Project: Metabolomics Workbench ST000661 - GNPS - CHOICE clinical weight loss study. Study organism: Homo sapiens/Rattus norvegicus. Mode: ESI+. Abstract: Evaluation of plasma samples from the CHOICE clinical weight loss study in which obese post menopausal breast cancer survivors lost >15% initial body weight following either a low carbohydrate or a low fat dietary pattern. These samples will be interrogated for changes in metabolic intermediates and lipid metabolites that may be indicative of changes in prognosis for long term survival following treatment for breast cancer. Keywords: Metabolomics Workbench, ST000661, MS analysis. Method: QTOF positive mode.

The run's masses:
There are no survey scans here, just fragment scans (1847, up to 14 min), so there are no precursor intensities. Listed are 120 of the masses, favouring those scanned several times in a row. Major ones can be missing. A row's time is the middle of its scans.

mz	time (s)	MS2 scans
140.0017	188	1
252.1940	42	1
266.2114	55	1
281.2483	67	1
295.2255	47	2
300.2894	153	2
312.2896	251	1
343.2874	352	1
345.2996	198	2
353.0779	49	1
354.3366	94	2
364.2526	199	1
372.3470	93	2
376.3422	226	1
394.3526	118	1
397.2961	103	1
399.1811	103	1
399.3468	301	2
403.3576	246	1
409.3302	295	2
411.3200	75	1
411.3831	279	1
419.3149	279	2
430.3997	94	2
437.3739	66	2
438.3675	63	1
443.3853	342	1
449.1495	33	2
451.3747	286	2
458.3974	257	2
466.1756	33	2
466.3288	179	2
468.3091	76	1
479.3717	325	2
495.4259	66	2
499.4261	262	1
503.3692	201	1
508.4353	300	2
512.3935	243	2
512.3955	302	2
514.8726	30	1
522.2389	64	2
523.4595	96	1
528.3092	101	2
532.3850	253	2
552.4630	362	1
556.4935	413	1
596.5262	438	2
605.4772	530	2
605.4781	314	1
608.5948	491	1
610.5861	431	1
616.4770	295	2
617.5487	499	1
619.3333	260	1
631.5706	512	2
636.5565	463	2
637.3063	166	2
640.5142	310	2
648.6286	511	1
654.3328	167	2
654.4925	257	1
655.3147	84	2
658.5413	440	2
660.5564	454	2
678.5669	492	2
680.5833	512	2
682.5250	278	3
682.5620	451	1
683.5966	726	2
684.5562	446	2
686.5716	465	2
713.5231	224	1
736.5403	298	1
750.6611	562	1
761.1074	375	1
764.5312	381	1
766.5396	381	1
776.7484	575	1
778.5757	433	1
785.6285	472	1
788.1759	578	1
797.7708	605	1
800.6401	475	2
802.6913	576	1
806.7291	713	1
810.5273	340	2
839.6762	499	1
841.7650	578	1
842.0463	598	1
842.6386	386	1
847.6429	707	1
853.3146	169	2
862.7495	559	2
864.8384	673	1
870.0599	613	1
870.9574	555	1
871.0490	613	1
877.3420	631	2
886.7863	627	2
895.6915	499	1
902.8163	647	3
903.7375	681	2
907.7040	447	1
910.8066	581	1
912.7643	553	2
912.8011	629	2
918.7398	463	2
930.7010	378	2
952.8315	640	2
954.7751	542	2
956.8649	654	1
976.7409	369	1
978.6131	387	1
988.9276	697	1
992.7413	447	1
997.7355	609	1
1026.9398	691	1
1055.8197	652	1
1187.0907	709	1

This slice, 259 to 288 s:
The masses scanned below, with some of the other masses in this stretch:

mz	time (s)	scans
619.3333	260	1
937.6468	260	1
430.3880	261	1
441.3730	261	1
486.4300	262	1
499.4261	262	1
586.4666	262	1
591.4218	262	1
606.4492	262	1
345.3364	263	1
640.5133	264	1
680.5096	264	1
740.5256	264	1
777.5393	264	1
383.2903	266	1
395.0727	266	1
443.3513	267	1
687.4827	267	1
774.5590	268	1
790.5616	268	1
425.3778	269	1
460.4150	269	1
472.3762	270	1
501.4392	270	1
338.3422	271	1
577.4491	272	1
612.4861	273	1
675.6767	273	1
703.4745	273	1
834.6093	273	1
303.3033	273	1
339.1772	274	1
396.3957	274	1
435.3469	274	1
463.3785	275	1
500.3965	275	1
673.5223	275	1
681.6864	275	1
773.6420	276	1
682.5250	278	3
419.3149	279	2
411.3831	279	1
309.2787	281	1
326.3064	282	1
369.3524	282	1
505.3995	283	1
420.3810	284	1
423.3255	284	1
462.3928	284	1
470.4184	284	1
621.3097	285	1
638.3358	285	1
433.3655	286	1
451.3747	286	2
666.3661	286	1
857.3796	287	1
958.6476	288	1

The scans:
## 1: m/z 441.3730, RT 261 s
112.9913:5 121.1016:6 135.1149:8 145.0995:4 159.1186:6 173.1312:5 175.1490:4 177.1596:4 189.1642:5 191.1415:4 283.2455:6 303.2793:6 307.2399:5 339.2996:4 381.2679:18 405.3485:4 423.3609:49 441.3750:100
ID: The ion is C30H49O2+. A better scan would help confirm this.

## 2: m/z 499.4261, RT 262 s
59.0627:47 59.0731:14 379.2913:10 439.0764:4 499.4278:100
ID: The ion is C32H55N2O2+. Another ion of the same compound would help confirm this.

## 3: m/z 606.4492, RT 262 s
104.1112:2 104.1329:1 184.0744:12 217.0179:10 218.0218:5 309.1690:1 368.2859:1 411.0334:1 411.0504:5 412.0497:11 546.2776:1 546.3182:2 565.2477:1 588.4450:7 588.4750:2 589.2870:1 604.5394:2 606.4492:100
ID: The ion is C32H65NO7P+. A better scan would help confirm this.

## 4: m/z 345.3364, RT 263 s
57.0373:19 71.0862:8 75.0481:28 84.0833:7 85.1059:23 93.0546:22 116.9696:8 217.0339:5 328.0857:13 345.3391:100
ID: Low-mass fragments fit 93.0546 C3H9O3+, 71.0862 C5H11+.

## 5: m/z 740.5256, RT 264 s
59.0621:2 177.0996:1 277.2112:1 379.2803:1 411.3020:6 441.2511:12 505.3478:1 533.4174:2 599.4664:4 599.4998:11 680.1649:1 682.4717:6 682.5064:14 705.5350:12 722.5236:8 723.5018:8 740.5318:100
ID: Fragments: 723.5018 C41H72O8P+, 505.3478 C30H50O4P+, 411.3020 C24H44O3P+. PE 36:4, C41H74NO8P, [M+H]+; phosphatidylethanolamine by its class-specific fragments.

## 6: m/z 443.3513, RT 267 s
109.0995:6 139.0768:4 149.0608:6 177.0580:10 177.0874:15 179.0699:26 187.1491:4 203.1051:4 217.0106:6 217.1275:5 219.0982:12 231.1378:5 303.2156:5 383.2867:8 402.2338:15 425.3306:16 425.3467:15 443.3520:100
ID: Assigned product ions: 231.1378 C15H19O2+, 187.1491 C14H19+, 179.0699 C10H11O3+, 149.0608 C9H9O2+, 139.0768 C8H11O2+. The ion is C29H47O3+.

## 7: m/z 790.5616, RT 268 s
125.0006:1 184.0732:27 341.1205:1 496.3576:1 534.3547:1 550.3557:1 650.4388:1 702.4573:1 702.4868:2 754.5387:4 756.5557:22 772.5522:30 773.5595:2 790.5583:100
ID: Peaks explained: 772.5522 C42H79NO9P+, 754.5387 C42H77NO8P+, 702.4868 C41H69NO6P+, 184.0732 C5H15NO4P+. Best ion formula, uncertain: C42H81NO10P+. Confidence 0.69.

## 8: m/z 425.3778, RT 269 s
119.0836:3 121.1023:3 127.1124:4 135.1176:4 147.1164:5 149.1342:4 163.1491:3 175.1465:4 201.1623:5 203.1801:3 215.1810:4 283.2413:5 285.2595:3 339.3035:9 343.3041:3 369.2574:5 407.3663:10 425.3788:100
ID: Fragments: 407.3663 C30H47+, 339.3035 C25H39+, 283.2413 C21H31+, 147.1164 C11H15+. The ion is C30H49O+. Confidence 0.97.

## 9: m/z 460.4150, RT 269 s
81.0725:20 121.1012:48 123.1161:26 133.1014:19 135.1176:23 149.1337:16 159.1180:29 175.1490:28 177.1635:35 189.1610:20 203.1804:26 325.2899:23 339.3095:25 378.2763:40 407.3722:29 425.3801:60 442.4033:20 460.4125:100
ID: Precursor loses H2O + NH3 to 425.3801. Low-mass fragments fit 159.1180 C12H15+, 149.1337 C11H17+, 135.1176 C10H15+, 133.1014 C10H13+, 121.1012 C9H13+.

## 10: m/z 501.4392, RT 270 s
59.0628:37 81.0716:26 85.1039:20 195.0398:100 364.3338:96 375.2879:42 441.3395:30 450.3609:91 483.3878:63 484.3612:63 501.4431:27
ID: Best ion formula, uncertain: C32H57N2O2+. Another ion of the same compound would help confirm this.

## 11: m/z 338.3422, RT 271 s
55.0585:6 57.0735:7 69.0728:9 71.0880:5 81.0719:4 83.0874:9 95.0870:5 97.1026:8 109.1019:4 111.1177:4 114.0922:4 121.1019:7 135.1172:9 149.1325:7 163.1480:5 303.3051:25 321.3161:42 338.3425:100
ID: Fragment formulas: 321.3161 C22H41O+, 303.3051 C22H39+, 149.1325 C11H17+, 135.1172 C10H15+. The ion is C22H44NO+. Confidence 1.00.

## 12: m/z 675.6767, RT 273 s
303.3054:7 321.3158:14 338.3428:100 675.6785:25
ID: Fragments: 338.3428 C22H44NO+, 321.3158 C22H41O+, 303.3054 C22H39+. The ion is C44H87N2O2+. Confidence 0.98. Likely class: Fatty Acyls.

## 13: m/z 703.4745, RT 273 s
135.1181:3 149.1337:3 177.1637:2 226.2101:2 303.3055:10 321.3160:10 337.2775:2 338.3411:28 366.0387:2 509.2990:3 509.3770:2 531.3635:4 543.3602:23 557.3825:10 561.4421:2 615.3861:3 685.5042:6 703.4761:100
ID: Low-mass fragments fit 149.1337 C11H17+, 135.1181 C10H15+.

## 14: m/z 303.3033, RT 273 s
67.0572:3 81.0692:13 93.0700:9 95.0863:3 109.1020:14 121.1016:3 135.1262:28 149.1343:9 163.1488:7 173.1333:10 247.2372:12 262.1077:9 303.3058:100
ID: Best ion formula, uncertain: C22H39+. A better scan would help confirm this.

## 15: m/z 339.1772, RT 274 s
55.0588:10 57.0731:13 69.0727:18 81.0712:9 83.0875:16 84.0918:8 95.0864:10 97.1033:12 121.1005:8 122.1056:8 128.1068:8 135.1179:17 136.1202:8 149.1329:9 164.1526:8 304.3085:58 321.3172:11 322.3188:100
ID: Low-mass fragments fit 149.1329 C11H17+, 135.1179 C10H15+, 95.0864 C7H11+, 81.0712 C6H9+.

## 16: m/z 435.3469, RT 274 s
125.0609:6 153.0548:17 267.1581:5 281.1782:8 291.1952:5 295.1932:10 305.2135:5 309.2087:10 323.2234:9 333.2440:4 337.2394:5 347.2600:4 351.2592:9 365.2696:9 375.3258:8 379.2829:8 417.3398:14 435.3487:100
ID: Fragment formulas: 417.3398 C27H45O3+, 153.0548 C8H9O3+. Best ion formula, uncertain: C27H47O4+. Confidence 0.78.

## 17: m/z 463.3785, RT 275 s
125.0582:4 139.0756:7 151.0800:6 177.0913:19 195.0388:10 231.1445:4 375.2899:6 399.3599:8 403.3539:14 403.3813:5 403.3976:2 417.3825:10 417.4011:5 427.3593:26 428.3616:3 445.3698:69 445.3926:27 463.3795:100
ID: Assigned product ions: 445.3698 C29H49O3+, 427.3593 C29H47O2+, 375.2899 C24H39O3+, 177.0913 C11H13O2+, 139.0756 C8H11O2+. Likely formula C29H50O4 ([M+H]+, ion C29H51O4+). Confidence 0.71.
Chance of each structure for C29H50O4 [M+H]+:
- Alpha-Tocospiro A, CC(=O)C1(O)C(C)=C(C)C(=O)C12CCC(C)(CCCC(C)CCCC(C)CCCC(C)C)O2 (0.28)
- CC(=O)C12OC(C)(CCCC(C)CCCC(C)CCCC(C)C)CCC1(O)C(=O)C(C)=C2C (0.10)
- CC(=O)OCC(C)CCCC(C)C1CC(O)C2C3CCC4CC(O)CCC4(C)C3CCC12C (0.07)
- CC1=C2CCC(C)(CCCC(C)CCCC(C)CCCC(C)C)OC23OC3(C)C(C)(O)C1=O (0.07)
- CC1=C(C)C(=O)C2(CCC(C)(CCCC(C)CCCC(C)CCCC(C)C)O2)C(C)(O)C1=O (0.04)
- something else (0.44)

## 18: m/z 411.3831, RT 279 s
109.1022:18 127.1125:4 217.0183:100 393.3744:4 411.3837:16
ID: Assigned product ions: 393.3744 C26H49O2+, 127.1125 C8H15O+, 109.1022 C8H13+. Best ion formula, uncertain: C26H51O3+. Some main peaks are unassigned, so the spectrum may be mixed.

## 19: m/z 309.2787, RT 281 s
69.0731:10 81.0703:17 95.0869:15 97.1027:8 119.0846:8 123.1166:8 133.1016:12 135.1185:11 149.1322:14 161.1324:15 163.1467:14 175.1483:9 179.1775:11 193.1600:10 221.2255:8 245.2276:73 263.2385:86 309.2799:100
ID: Fragments: 263.2385 C18H31O+, 245.2276 C18H29+, 161.1324 C12H17+, 149.1322 C11H17+, 133.1016 C10H13+, 81.0703 C6H9+. Likely formula C20H36O2 ([M+H]+, ion C20H37O2+). Confidence 0.93.

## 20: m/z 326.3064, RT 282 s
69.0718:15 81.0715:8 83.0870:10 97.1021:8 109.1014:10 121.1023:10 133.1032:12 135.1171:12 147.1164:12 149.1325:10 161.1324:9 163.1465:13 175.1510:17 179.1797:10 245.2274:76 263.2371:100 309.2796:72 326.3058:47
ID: Appears at about the same time as scan 19, and together they fit one molecule, C20H36O2, as [M+H]+ there and [M+NH4]+ here. That would make the ion C20H40NO2+.

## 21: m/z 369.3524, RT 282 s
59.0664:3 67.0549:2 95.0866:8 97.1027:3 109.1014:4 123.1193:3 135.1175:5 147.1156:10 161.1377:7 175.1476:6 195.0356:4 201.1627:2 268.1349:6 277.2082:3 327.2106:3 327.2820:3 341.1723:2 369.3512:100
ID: Peaks explained: 175.1476 C13H19+, 95.0866 C7H11+. The ion is C27H45+.

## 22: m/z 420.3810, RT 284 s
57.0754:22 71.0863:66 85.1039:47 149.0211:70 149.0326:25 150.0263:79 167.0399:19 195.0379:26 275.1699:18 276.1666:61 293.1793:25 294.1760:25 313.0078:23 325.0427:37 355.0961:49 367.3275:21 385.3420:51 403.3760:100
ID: Low-mass fragments fit 71.0863 C5H11+.

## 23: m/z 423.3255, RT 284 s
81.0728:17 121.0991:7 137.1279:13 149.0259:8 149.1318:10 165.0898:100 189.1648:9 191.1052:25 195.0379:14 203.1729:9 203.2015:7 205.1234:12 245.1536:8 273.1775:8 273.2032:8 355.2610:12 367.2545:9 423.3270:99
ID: Best ion formula, uncertain: C29H43O2+. A better scan would help confirm this.

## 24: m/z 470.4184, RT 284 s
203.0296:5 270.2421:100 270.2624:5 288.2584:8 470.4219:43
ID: Likely formula C28H55NO4 ([M+H]+, ion C28H56NO4+). Confidence 0.87. Likely class: Fatty Acyls. A better scan would help confirm this.
Chance of each structure for C28H55NO4 [M+H]+:
- 2-[dodecanoyl(2-hydroxyethyl)amino]ethyl dodecanoate, CCCCCCCCCCCC(=O)OCCN(CCO)C(=O)CCCCCCCCCCC (0.35)
- 2-(2-dodecanoyloxyethylamino)ethyl dodecanoate, CCCCCCCCCCCC(=O)OCCNCCOC(=O)CCCCCCCCCCC (0.06)
- something else (0.59)

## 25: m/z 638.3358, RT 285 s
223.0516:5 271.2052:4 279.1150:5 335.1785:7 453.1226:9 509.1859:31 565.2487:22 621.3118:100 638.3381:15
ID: Peaks explained: 621.3118 C33H51O7P2+, 565.2487 C29H43O7P2+, 509.1859 C25H35O7P2+, 453.1226 C21H27O7P2+. Best ion formula, uncertain: C33H54NO7P2+. Confidence 0.59.
Chance of each structure for C33H50O7P2 [M+NH4]+:
- CC(C)(C)c1ccc(OP2OCC3(CO2)COP(=O)(Oc2ccc(C(C)(C)C)cc2C(C)(C)C)OC3)c(C(C)(C)C)c1 (0.39)
- something else (0.61)

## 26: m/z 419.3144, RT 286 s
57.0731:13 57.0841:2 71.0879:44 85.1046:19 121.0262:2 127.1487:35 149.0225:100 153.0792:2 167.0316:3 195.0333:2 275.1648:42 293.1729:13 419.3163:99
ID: Best ion formula, uncertain: C26H43O4+. A better scan would help confirm this.

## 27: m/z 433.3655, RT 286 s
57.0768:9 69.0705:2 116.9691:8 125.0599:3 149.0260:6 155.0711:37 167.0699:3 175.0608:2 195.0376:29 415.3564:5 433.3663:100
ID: Precursor loses H2O to 415.3564. Low-mass fragments fit 155.0711 C8H11O3+, 69.0705 C5H9+.

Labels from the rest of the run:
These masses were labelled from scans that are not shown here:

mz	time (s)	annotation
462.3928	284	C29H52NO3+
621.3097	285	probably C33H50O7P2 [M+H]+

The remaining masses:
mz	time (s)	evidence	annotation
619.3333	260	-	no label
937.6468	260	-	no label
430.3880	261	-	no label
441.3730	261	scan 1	probably C30H49O2+
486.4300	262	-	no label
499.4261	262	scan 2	probably C32H55N2O2+
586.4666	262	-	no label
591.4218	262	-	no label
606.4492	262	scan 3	probably C32H65NO7P+
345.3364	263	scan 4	no label
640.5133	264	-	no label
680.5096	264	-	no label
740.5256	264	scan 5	PE 36:4, C41H74NO8P [M+H]+
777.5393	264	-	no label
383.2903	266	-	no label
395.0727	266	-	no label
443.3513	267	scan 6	probably C29H47O3+
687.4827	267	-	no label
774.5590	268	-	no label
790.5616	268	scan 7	tentatively C42H81NO10P+
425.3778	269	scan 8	C30H49O+
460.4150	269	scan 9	no label
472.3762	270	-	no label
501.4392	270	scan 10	tentatively C32H57N2O2+
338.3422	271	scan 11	C22H44NO+
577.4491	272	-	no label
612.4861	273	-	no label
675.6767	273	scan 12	C44H87N2O2+
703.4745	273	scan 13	no label
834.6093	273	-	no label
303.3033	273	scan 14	tentatively C22H39+
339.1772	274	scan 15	no label
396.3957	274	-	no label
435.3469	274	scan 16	tentatively C27H47O4+
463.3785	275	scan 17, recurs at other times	probably C29H50O4 [M+H]+ (perhaps background, or a peak's tail)
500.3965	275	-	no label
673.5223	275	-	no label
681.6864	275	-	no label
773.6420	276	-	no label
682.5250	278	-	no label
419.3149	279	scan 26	tentatively C26H43O4+
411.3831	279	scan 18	tentatively C26H51O3+ (the spectrum may be mixed)
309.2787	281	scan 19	probably C20H36O2 [M+H]+
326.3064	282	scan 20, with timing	probably [M+NH4]+ of the molecule that gives 309.2787 (C20H36O2)
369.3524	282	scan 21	probably C27H45+
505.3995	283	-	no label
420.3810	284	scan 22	no label
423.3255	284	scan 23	tentatively C29H43O2+
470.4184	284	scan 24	probably C28H55NO4 [M+H]+
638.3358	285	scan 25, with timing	probably [M+NH4]+ of the molecule that gives 621.3097 (C33H50O7P2)
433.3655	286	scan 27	no label
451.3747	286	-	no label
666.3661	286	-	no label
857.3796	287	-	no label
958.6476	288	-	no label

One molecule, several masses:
- At 281 s, 2 masses probably come from one molecule, C20H36O2: 309.2787 [M+H]+ and 326.3064 [M+NH4]+.
- At 285 s, 2 masses probably come from one molecule, C33H50O7P2: 621.3097 [M+H]+ and 638.3358 [M+NH4]+.